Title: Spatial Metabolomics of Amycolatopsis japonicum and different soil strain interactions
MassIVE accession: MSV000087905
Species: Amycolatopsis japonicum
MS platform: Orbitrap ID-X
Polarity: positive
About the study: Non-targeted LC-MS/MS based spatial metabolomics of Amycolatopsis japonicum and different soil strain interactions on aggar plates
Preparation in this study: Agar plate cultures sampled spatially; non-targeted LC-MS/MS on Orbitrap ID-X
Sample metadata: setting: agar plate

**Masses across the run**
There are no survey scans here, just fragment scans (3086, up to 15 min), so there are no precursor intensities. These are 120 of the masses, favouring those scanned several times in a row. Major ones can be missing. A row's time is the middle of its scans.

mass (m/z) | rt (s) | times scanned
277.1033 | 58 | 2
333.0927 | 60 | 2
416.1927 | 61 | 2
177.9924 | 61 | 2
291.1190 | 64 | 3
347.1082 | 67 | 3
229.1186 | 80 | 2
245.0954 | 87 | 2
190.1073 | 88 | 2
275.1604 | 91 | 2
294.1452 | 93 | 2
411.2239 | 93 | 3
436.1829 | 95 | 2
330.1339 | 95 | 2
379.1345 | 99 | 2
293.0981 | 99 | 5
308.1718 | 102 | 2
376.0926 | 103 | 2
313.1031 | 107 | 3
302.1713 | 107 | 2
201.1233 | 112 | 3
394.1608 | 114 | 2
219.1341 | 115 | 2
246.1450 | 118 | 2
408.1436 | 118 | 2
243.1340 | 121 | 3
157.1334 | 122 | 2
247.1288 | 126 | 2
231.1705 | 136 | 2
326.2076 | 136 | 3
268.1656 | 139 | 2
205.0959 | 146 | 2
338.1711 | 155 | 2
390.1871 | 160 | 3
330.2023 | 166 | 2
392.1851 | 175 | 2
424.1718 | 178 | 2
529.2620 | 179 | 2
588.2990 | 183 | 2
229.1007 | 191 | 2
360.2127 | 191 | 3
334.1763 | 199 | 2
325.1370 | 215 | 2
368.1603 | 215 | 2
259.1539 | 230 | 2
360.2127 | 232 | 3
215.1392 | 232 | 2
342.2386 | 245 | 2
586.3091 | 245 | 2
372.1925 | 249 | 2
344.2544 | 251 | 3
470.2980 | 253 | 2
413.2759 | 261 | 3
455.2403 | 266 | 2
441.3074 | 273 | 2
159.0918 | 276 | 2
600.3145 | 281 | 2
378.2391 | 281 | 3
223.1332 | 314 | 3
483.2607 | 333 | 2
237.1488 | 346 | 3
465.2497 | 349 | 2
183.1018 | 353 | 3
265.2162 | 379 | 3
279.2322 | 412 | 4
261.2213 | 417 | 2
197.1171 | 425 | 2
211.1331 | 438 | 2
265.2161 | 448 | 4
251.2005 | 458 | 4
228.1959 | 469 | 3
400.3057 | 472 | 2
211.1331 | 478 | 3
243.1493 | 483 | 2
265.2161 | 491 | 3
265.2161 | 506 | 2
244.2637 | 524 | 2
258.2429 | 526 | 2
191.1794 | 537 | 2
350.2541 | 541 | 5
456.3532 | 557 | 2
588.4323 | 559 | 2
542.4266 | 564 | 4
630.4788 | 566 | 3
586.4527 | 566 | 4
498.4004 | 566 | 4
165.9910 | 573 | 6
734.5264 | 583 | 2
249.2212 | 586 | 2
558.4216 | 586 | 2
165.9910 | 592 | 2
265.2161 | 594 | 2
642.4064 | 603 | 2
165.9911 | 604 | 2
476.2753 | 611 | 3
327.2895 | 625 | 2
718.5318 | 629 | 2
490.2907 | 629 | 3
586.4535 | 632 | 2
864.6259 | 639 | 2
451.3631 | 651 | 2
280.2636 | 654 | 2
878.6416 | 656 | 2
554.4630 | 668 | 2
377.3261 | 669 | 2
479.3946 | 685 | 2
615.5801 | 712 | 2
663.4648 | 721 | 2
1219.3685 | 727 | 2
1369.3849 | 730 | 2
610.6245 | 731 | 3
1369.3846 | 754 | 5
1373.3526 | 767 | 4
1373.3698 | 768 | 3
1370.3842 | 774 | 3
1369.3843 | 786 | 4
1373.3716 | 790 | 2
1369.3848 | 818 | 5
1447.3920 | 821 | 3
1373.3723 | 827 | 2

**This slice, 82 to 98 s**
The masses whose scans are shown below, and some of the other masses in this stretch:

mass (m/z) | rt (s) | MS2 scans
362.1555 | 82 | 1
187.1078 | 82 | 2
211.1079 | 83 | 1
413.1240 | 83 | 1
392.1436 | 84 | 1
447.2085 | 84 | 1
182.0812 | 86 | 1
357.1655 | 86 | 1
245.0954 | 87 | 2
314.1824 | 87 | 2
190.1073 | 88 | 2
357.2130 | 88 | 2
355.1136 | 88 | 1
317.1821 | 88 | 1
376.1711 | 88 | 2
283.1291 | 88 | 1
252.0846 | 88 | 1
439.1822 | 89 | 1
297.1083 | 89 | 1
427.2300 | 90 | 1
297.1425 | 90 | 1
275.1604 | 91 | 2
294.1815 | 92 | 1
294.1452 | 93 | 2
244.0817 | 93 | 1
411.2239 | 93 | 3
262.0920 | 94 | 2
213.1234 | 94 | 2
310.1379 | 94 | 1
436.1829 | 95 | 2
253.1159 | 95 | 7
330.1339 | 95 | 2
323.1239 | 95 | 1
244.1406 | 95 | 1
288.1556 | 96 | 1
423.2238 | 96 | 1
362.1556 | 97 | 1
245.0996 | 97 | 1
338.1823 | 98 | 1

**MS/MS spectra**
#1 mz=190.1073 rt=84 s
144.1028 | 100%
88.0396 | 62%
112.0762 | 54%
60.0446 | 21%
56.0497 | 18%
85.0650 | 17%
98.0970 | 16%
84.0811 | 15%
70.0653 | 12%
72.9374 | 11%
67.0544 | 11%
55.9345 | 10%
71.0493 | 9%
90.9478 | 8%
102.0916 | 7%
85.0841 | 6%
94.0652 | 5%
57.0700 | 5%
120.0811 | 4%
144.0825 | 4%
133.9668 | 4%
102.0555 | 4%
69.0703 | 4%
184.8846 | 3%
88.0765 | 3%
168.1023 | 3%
Composition C8H16NO4+; not identified further. Confidence 1.00. Likely class: Carboxylic acids and derivatives.
Peak formulas, by exact mass: 56.0497 C3H6N+ (loss of C5H10O4) | 57.0700 C4H9+ (loss of C4H7NO4) | 60.0446 C2H6NO+ (loss of C6H10O3) | 67.0544 C5H7+ (loss of C3H9NO4) | 70.0653 C4H8N+ (loss of C4H8O4) | 71.0493 C4H7O+ (loss of C4H9NO3) | 84.0811 C5H10N+ (loss of C3H6O4) | 85.0650 C5H9O+ (loss of C3H7NO3) | 88.0396 C3H6NO2+ (loss of C5H10O2) | 94.0652 C6H8N+ | 98.0970 C6H12N+ (loss of C2H4O4) | 102.0916 C5H12NO+ (loss of C3H4O3) | 112.0762 C6H10NO+ (loss of C2H6O3)

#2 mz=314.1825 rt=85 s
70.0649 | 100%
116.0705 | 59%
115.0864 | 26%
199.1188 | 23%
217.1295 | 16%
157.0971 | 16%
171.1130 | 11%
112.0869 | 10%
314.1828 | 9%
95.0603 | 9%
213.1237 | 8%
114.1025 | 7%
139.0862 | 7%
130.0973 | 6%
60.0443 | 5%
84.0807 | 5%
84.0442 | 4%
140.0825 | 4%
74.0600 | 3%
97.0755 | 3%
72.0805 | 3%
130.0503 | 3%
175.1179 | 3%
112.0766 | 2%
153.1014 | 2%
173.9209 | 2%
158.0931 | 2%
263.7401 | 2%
C13H24N5O4+; most likely C13H23N5O4 as [M+H]+. No structure assigned. Confidence 0.97. Likely class: Polypeptides.
Peak formulas, by exact mass: 60.0443 C2H6NO+ | 70.0649 C4H8N+ | 84.0442 C4H6NO+ | 84.0807 C5H10N+ | 95.0603 C5H7N2+ | 112.0869 C5H10N3+ | 114.1025 C5H12N3+ | 115.0864 C5H11N2O+ (loss of C8H13N3O3) | 116.0705 C5H10NO2+ (loss of C8H14N4O2) | 130.0973 C5H12N3O+ (loss of C8H12N2O3) | 139.0862 C7H11N2O+ (loss of C6H13N3O3) | 157.0971 C7H13N2O2+ (loss of C6H11N3O2) | 171.1130 C8H15N2O2+ (loss of C5H9N3O2) | 199.1188 C8H15N4O2+ (loss of C5H9NO2) | 213.1237 C10H17N2O3+ (loss of C3H7N3O) | 217.1295 C8H17N4O3+ (loss of C5H7NO) | 314.1828 precursor
Candidates for C13H23N5O4 [M+H]+, with the chance of each: CC(=O)NC(CCCNC(=N)N)C(=O)N1CCCC1C(=O)O (in silico) (21%) | something else (79%)

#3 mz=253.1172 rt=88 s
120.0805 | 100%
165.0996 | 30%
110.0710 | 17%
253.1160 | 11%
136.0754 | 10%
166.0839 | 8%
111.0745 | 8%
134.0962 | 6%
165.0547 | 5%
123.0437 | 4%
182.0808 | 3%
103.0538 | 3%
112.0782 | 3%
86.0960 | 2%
[M+Na]+ of C10H18N2O4; best candidate, uncertain: N,N'-Diacetyl-lysine, CC(=O)NCCCCC(NC(C)=O)C(=O)O. Confidence 0.66. Likely class: Carboxylic acids and derivatives.
Peak formulas, by exact mass: 120.0805 C8H10N+ | 123.0437 C7H7O2+ | 134.0962 C9H12N+ | 136.0754 C8H10NO+ | 165.0547 C9H9O3+ | 165.0996 C7H14N2NaO+ (loss of C3H4O3) | 166.0839 C7H13NNaO2+ (loss of C3H5NO2) | 253.1160 precursor
Candidates for C10H18N2O4 [M+Na]+, with the chance of each: N,N'-Diacetyl-lysine, CC(=O)NCCCCC(NC(C)=O)C(=O)O (66%) | something else (34%)

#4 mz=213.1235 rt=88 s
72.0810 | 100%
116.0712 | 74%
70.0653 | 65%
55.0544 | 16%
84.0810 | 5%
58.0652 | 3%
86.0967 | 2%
C10H17N2O3+; most likely C10H16N2O3 as [M+H]+. No structure assigned. Confidence 0.94. Likely class: Carboxylic acids and derivatives.
Peak formulas, by exact mass: 55.0544 C4H7+ (loss of C6H10N2O3) | 70.0653 C4H8N+ (loss of C6H9NO3) | 72.0810 C4H10N+ (loss of C6H7NO3) | 84.0810 C5H10N+ (loss of C5H7NO3) | 116.0712 C5H10NO2+ (loss of C5H7NO)
Candidates for C10H16N2O3 [M+H]+, with the chance of each: Pro-Pro, O=C(O)C1CCCN1C(=O)C1CCCN1 (34%) | something else (66%)

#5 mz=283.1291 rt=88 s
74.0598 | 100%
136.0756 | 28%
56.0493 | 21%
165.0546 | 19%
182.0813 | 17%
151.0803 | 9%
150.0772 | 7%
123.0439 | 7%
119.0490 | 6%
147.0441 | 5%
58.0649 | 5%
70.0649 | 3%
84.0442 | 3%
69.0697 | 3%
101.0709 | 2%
Likely Thr-Tyr, CC(O)C(N)C(=O)NC(Cc1ccc(O)cc1)C(=O)O or a close isomer (C13H18N2O5, [M+H]+). Confidence 0.75. Likely class: Carboxylic acids and derivatives.
Peak formulas, by exact mass: 56.0493 C3H6N+ | 58.0649 C3H8N+ | 74.0598 C3H8NO+ | 119.0490 C8H7O+ (loss of C5H12N2O4) | 123.0439 C7H7O2+ (loss of C6H12N2O3) | 136.0756 C8H10NO+ (loss of C5H9NO4) | 147.0441 C9H7O2+ (loss of C4H12N2O3) | 165.0546 C9H9O3+ (loss of C4H10N2O2) | 182.0813 C9H12NO3+ (loss of C4H7NO2)

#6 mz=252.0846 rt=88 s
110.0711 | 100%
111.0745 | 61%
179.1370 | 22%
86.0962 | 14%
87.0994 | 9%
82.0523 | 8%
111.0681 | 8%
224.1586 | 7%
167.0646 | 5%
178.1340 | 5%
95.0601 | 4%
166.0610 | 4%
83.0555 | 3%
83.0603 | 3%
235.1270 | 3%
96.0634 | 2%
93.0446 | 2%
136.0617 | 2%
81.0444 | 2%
Ion formula probably C10H15NNaO5+. Another ion of the same compound would help confirm this.

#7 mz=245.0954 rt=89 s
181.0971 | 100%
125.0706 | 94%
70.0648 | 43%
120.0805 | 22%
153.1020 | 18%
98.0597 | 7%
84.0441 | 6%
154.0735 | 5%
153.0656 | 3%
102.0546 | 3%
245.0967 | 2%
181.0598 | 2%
Tentatively Cyclo(L-Pro-OMet), C[S+]([O-])CCC1NC(=O)C2CCCN2C1=O or a related isomer (C10H16N2O3S, [M+H]+). Confidence 0.55. Likely class: Carboxylic acids and derivatives.
Peak formulas, by exact mass: 70.0648 C4H8N+ (loss of C6H9NO3S) | 84.0441 C4H6NO+ (loss of C6H11NO2S) | 98.0597 C5H8NO+ (loss of C5H9NO2S) | 120.0805 C8H10N+ (loss of C2H7NO3S) | 125.0706 C6H9N2O+ (loss of C4H8O2S) | 153.1020 C8H13N2O+ (loss of C2H4O2S) | 181.0971 C9H13N2O2+ (loss of CH4OS) | 245.0967 precursor

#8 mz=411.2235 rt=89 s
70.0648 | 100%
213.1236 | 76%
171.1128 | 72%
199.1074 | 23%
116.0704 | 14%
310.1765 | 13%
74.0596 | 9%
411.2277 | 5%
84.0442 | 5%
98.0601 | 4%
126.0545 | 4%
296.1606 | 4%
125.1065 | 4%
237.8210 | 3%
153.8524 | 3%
C19H31N4O6+; most likely C19H30N4O6 as [M+H]+. No structure assigned. Confidence 1.00. Likely class: Polypeptides.
Peak formulas, by exact mass: 70.0648 C4H8N+ | 74.0596 C3H8NO+ | 84.0442 C4H6NO+ | 98.0601 C5H8NO+ | 116.0704 C5H10NO2+ | 126.0545 C6H8NO2+ | 171.1128 C8H15N2O2+ | 199.1074 C9H15N2O3+ | 213.1236 C10H17N2O3+ (loss of C9H14N2O3) | 296.1606 C14H22N3O4+ (loss of C5H9NO2) | 310.1765 C15H24N3O4+ (loss of C4H7NO2) | 411.2277 precursor
Candidates for C19H30N4O6 [M+H]+, with the chance of each: CC(O)C(N)C(=O)N1CCCC1C(=O)N1CCCC1C(=O)N1CCCC1C(=O)O (in silico) (22%) | something else (78%)

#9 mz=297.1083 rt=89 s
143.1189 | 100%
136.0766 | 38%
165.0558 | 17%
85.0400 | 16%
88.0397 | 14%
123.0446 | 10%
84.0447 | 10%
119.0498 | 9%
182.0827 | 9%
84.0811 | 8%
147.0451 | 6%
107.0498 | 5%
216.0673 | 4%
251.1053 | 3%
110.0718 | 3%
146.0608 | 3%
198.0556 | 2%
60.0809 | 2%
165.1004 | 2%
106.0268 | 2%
Composition C13H17N2O6+; not identified further. This scan alone may not settle the call.

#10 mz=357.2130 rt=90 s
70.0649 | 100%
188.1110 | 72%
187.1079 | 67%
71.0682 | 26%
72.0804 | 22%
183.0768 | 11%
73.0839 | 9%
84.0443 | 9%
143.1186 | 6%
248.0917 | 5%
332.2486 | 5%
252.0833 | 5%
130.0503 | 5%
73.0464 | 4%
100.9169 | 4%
C16H29N4O5+; most likely C16H28N4O5 as [M+H]+. No structure assigned. Confidence 0.92. Likely class: Polypeptides.
Peak formulas, by exact mass: 70.0649 C4H8N+ | 72.0804 C4H10N+ | 84.0443 C4H6NO+ | 130.0503 C5H8NO3+ | 143.1186 C7H15N2O+ | 183.0768 C8H11N2O3+ (loss of C8H18N2O2) | 187.1079 C8H15N2O3+ (loss of C8H14N2O2)
Candidates for C16H28N4O5 [M+H]+, with the chance of each: CC(NC(=O)C1CCCN1C(=O)C(C)NC(=O)C(N)C(C)C)C(=O)O (48%) | CC(N)C(=O)NC(C(=O)N1CCCC1C(=O)NC(C)C(=O)O)C(C)C (15%) | something else (37%)

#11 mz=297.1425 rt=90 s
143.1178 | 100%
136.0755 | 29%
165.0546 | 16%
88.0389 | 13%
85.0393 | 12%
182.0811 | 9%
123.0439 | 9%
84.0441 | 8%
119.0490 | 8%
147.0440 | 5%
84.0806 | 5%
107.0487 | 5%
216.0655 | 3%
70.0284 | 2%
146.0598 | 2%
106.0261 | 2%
Ion formula probably C12H22N2NaO5+. Another ion of the same compound would help confirm this. Confidence 0.80.
Peak formulas, by exact mass: 84.0441 C4H6NO+ | 84.0806 C5H10N+ | 85.0393 C3H5N2O+ | 88.0389 C3H6NO2+ | 107.0487 C7H7O+ | 119.0490 C8H7O+ | 123.0439 C7H7O2+ | 136.0755 C8H10NO+ | 143.1178 C7H15N2O+ (loss of C5H7NaO4) | 147.0440 C9H7O2+ | 165.0546 C9H9O3+ | 182.0811 C9H12NO3+

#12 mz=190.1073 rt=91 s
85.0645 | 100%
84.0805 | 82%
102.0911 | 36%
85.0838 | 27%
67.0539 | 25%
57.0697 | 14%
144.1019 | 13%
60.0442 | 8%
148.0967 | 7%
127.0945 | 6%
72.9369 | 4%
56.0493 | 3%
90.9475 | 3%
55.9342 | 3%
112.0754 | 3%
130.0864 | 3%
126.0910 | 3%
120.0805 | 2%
Composition C8H16NO4+; not identified further. Confidence 1.00.
Peak formulas, by exact mass: 57.0697 C4H9+ (loss of C4H7NO4) | 60.0442 C2H6NO+ (loss of C6H10O3) | 67.0539 C5H7+ (loss of C3H9NO4) | 84.0805 C5H10N+ (loss of C3H6O4) | 85.0645 C5H9O+ (loss of C3H7NO3) | 102.0911 C5H12NO+ (loss of C3H4O3) | 144.1019 C7H14NO2+ (loss of CH2O2) | 148.0967 C6H14NO3+ (loss of C2H2O)

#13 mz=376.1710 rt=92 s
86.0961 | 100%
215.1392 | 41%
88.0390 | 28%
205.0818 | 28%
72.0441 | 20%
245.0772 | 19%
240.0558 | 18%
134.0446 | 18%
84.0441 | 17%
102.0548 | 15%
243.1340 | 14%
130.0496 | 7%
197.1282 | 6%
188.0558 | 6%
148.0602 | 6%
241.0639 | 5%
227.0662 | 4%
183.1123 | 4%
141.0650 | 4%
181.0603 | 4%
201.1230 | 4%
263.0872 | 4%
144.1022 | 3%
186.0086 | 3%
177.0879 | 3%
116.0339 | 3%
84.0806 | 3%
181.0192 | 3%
Tentatively Ile-Glu-Asp, CCC(C)C(N)C(=O)NC(CCC(=O)O)C(=O)NC(CC(=O)O)C(=O)O or a related isomer (C15H25N3O8, [M+H]+). Confidence 0.51. Likely class: Polypeptides.
Peak formulas, by exact mass: 72.0441 C3H6NO+ | 84.0441 C4H6NO+ | 86.0961 C5H12N+ | 88.0390 C3H6NO2+ | 102.0548 C4H8NO2+ | 130.0496 C5H8NO3+ | 134.0446 C4H8NO4+ | 148.0602 C5H10NO4+ | 183.1123 C9H15N2O2+ (loss of C6H11NO6) | 188.0558 C7H10NO5+ (loss of C8H16N2O3) | 197.1282 C10H17N2O2+ (loss of C5H9NO6) | 205.0818 C7H13N2O5+ (loss of C8H13NO3) | 215.1392 C10H19N2O3+ (loss of C5H7NO5) | 227.0662 C9H11N2O5+ (loss of C6H15NO3) | 243.1340 C11H19N2O4+ (loss of C4H7NO4) | 245.0772 C9H13N2O6+ (loss of C6H13NO2)
Candidates for C15H25N3O8 [M+H]+, with the chance of each: Ile-Glu-Asp, CCC(C)C(N)C(=O)NC(CCC(=O)O)C(=O)NC(CC(=O)O)C(=O)O (33%) | Leu-Glu-Asp, CC(C)CC(N)C(=O)NC(CCC(=O)O)C(=O)NC(CC(=O)O)C(=O)O (5%) | something else (62%)

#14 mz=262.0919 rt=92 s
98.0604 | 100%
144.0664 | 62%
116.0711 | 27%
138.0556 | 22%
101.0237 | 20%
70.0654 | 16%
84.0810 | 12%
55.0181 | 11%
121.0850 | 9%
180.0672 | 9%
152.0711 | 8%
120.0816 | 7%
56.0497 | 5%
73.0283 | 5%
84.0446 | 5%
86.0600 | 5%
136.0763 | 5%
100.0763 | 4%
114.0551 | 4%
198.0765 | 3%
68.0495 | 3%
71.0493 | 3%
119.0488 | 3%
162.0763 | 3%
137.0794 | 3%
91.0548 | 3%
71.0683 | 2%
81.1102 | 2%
Likely 2-(3-carboxypropanoylamino)hexanedioic acid, O=C(O)CCCC(NC(=O)CCC(=O)O)C(=O)O (C10H15NO7, [M+H]+). Confidence 0.74. Likely class: Carboxylic acids and derivatives.
Peak formulas, by exact mass: 55.0181 C3H3O+ | 56.0497 C3H6N+ | 70.0654 C4H8N+ (loss of C6H8O7) | 73.0283 C3H5O2+ (loss of C7H11NO5) | 84.0446 C4H6NO+ (loss of C6H10O6) | 84.0810 C5H10N+ (loss of C5H6O7) | 86.0600 C4H8NO+ (loss of C6H8O6) | 98.0604 C5H8NO+ (loss of C5H8O6) | 101.0237 C4H5O3+ (*C(=O)CCC(=O)O) | 116.0711 C5H10NO2+ (loss of C5H6O5) | 120.0816 C8H10N+ (loss of C2H6O7) | 121.0850 C5H13O3+ (loss of C5H3NO4) | 136.0763 C8H10NO+ (loss of C2H6O6) | 138.0556 C7H8NO2+ (loss of C3H8O5) | 152.0711 C8H10NO2+ (loss of C2H6O5)
Candidates for C10H15NO7 [M+H]+, with the chance of each: 2-(3-carboxypropanoylamino)hexanedioic acid, O=C(O)CCCC(NC(=O)CCC(=O)O)C(=O)O (74%) | something else (26%)

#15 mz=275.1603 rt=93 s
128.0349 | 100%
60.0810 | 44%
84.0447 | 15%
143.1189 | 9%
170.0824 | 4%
Ion formula probably C12H23N2O5+. Confidence 0.81.
Peak formulas, by exact mass: 60.0810 C3H10N+ | 84.0447 C4H6NO+ (loss of C8H17NO4) | 128.0349 C5H6NO3+ (loss of C7H17NO2)

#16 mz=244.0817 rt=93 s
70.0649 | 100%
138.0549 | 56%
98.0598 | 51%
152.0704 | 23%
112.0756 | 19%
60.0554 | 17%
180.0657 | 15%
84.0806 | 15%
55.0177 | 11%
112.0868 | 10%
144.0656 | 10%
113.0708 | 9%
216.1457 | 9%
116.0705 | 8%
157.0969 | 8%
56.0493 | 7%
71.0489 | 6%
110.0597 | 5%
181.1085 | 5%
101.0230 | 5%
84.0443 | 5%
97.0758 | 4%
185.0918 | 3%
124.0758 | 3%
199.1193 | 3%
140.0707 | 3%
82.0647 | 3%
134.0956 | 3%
[M+H-H2O]+ of C10H15NO7; best candidate, uncertain: 2-(3-carboxypropanoylamino)hexanedioic acid, O=C(O)CCCC(NC(=O)CCC(=O)O)C(=O)O. Confidence 0.56. Likely class: Carboxylic acids and derivatives.
Peak formulas, by exact mass: 55.0177 C3H3O+ (loss of C7H11NO5) | 56.0493 C3H6N+ (loss of C7H8O6) | 70.0649 C4H8N+ (loss of C6H6O6) | 71.0489 C4H7O+ (loss of C6H7NO5) | 84.0443 C4H6NO+ (loss of C6H8O5) | 84.0806 C5H10N+ (loss of C5H4O6) | 98.0598 C5H8NO+ (loss of C5H6O5) | 101.0230 C4H5O3+ (loss of C6H9NO3) | 110.0597 C6H8NO+ (loss of C4H6O5) | 112.0756 C6H10NO+ (loss of C4H4O5) | 116.0705 C5H10NO2+ (loss of C5H4O4) | 138.0549 C7H8NO2+ (loss of C3H6O4) | 144.0656 C6H10NO3+ (loss of C4H4O3) | 152.0704 C8H10NO2+ (loss of C2H4O4) | 180.0657 C9H10NO3+ (loss of CH2O2 + H2O)
Candidates, with the chance of each: 2-(3-carboxypropanoylamino)hexanedioic acid, O=C(O)CCCC(NC(=O)CCC(=O)O)C(=O)O as [M+H-H2O]+ (56%) | 2-(2,5-dioxopyrrolidin-1-yl)hexanedioic acid, O=C(O)CCCC(C(=O)O)N1C(=O)CCC1=O as [M+H]+ (4%) | something else (40%)

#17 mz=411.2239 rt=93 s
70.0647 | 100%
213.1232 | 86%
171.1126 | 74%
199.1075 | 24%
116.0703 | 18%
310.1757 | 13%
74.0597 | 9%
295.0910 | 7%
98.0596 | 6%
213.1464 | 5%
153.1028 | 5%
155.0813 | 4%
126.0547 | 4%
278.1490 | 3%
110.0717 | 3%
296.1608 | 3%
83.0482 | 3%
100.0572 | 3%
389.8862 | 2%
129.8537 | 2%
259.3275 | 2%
C19H31N4O6+; most likely C19H30N4O6 as [M+H]+. No structure assigned. Confidence 1.00. Likely class: Polypeptides.
Peak formulas, by exact mass: 70.0647 C4H8N+ | 74.0597 C3H8NO+ | 98.0596 C5H8NO+ | 116.0703 C5H10NO2+ | 126.0547 C6H8NO2+ | 153.1028 C8H13N2O+ | 155.0813 C7H11N2O2+ | 171.1126 C8H15N2O2+ | 199.1075 C9H15N2O3+ | 213.1232 C10H17N2O3+ (loss of C9H14N2O3) | 295.0910 C13H15N2O6+ (loss of C6H16N2) | 310.1757 C15H24N3O4+ (loss of C4H7NO2)
Candidates for C19H30N4O6 [M+H]+, with the chance of each: CC(O)C(N)C(=O)N1CCCC1C(=O)N1CCCC1C(=O)N1CCCC1C(=O)O (in silico) (22%) | something else (78%)

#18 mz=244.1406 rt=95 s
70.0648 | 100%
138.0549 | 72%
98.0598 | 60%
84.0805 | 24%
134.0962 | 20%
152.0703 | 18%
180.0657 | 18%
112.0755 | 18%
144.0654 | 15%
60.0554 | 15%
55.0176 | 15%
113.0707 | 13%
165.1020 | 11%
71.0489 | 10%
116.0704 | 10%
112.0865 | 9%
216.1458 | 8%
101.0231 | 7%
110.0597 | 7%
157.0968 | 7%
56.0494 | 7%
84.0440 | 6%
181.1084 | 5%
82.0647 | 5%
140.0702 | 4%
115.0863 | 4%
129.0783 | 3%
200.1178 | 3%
Ion formula probably C9H18N5O3+. Confidence 0.63.
Peak formulas, by exact mass: 55.0176 C3H3O+ (loss of C6H15N5O2) | 56.0494 C3H6N+ (loss of C6H12N4O3) | 70.0648 C4H8N+ (loss of C5H10N4O3) | 71.0489 C4H7O+ (loss of C5H11N5O2) | 82.0647 C5H8N+ (loss of C4H10N4O3) | 84.0440 C4H6NO+ (loss of C5H12N4O2) | 84.0805 C5H10N+ (loss of C4H8N4O3) | 98.0598 C5H8NO+ (loss of C4H10N4O2) | 101.0231 C4H5O3+ (loss of C5H13N5) | 110.0597 C6H8NO+ (loss of C3H10N4O2) | 112.0755 C6H10NO+ (loss of C3H8N4O2) | 112.0865 C5H10N3+ (loss of C4H8N2O3) | 113.0707 C5H9N2O+ (loss of C4H9N3O2) | 116.0704 C5H10NO2+ (loss of C4H8N4O) | 138.0549 C7H8NO2+ (loss of C2H10N4O) | 144.0654 C6H10NO3+ (loss of C3H8N4) | 157.0968 C7H13N2O2+ (loss of C2H5N3O) | 181.1084 C8H13N4O+ (loss of CH5NO2) | 216.1458 C8H18N5O2+ (loss of CO)

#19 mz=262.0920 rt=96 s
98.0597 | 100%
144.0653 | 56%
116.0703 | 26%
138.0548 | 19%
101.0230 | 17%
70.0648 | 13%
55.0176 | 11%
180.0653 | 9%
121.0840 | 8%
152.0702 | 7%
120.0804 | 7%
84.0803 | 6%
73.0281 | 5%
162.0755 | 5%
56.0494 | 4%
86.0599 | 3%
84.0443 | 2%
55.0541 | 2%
Composition C10H16NO7+; not identified further. Confidence 1.00. Likely class: Carboxylic acids and derivatives.
Peak formulas, by exact mass: 55.0176 C3H3O+ | 70.0648 C4H8N+ (loss of C6H8O7) | 73.0281 C3H5O2+ (loss of C7H11NO5) | 84.0803 C5H10N+ (loss of C5H6O7) | 98.0597 C5H8NO+ (loss of C5H8O6) | 101.0230 C4H5O3+ (loss of C6H11NO4) | 116.0703 C5H10NO2+ (loss of C5H6O5) | 120.0804 C8H10N+ (loss of C2H6O7) | 138.0548 C7H8NO2+ (loss of C3H8O5) | 144.0653 C6H10NO3+ (loss of C4H6O4) | 152.0702 C8H10NO2+ (loss of C2H6O5) | 162.0755 C6H12NO4+ (loss of C4H4O3) | 180.0653 C9H10NO3+

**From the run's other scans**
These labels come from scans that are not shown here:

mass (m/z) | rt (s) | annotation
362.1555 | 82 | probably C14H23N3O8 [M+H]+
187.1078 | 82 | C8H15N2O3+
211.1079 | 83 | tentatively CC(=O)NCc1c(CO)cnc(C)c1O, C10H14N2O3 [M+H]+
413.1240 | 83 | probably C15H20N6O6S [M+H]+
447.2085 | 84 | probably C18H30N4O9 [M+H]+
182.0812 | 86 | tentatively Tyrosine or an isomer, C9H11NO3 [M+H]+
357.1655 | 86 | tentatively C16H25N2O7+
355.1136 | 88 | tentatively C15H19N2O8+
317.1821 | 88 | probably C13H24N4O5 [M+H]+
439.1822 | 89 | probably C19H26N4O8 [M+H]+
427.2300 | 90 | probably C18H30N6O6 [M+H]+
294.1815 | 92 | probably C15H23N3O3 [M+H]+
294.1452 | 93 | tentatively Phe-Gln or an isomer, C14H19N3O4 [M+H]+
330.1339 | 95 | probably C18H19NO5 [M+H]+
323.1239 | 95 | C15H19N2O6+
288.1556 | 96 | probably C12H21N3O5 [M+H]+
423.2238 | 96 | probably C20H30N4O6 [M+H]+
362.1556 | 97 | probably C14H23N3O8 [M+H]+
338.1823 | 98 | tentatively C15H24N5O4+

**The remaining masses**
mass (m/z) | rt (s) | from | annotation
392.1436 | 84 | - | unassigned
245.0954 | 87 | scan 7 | tentatively Cyclo(L-Pro-OMet) or an isomer, C10H16N2O3S [M+H]+
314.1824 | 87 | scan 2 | probably C13H23N5O4 [M+H]+
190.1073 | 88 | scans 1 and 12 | C8H16NO4+
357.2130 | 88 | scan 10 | probably C16H28N4O5 [M+H]+
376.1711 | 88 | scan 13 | tentatively Ile-Glu-Asp or an isomer, C15H25N3O8 [M+H]+
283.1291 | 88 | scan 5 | likely Thr-Tyr or an isomer, C13H18N2O5 [M+H]+
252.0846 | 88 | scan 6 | tentatively C10H15NNaO5+
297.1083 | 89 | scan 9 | probably C13H17N2O6+
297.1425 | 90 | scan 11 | tentatively C12H22N2NaO5+
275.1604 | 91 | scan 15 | tentatively C12H23N2O5+
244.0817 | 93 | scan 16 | tentatively 2-(3-carboxypropanoylamino)hexanedioic acid, C10H15NO7 [M+H-H2O]+
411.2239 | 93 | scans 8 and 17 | probably C19H30N4O6 [M+H]+
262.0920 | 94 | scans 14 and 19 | likely 2-(3-carboxypropanoylamino)hexanedioic acid, C10H15NO7 [M+H]+
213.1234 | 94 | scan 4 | probably C10H16N2O3 [M+H]+
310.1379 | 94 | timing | probably [M+Na]+ of the molecule that gives 288.1556 (C12H21N3O5)
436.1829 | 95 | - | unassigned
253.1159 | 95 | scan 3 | tentatively N,N'-Diacetyl-lysine, C10H18N2O4 [M+Na]+
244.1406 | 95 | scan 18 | tentatively C9H18N5O3+
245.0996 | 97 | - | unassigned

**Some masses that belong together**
- At 96 s, 2 masses probably come from one molecule, C12H21N3O5: 288.1556 [M+H]+ and 310.1379 [M+Na]+.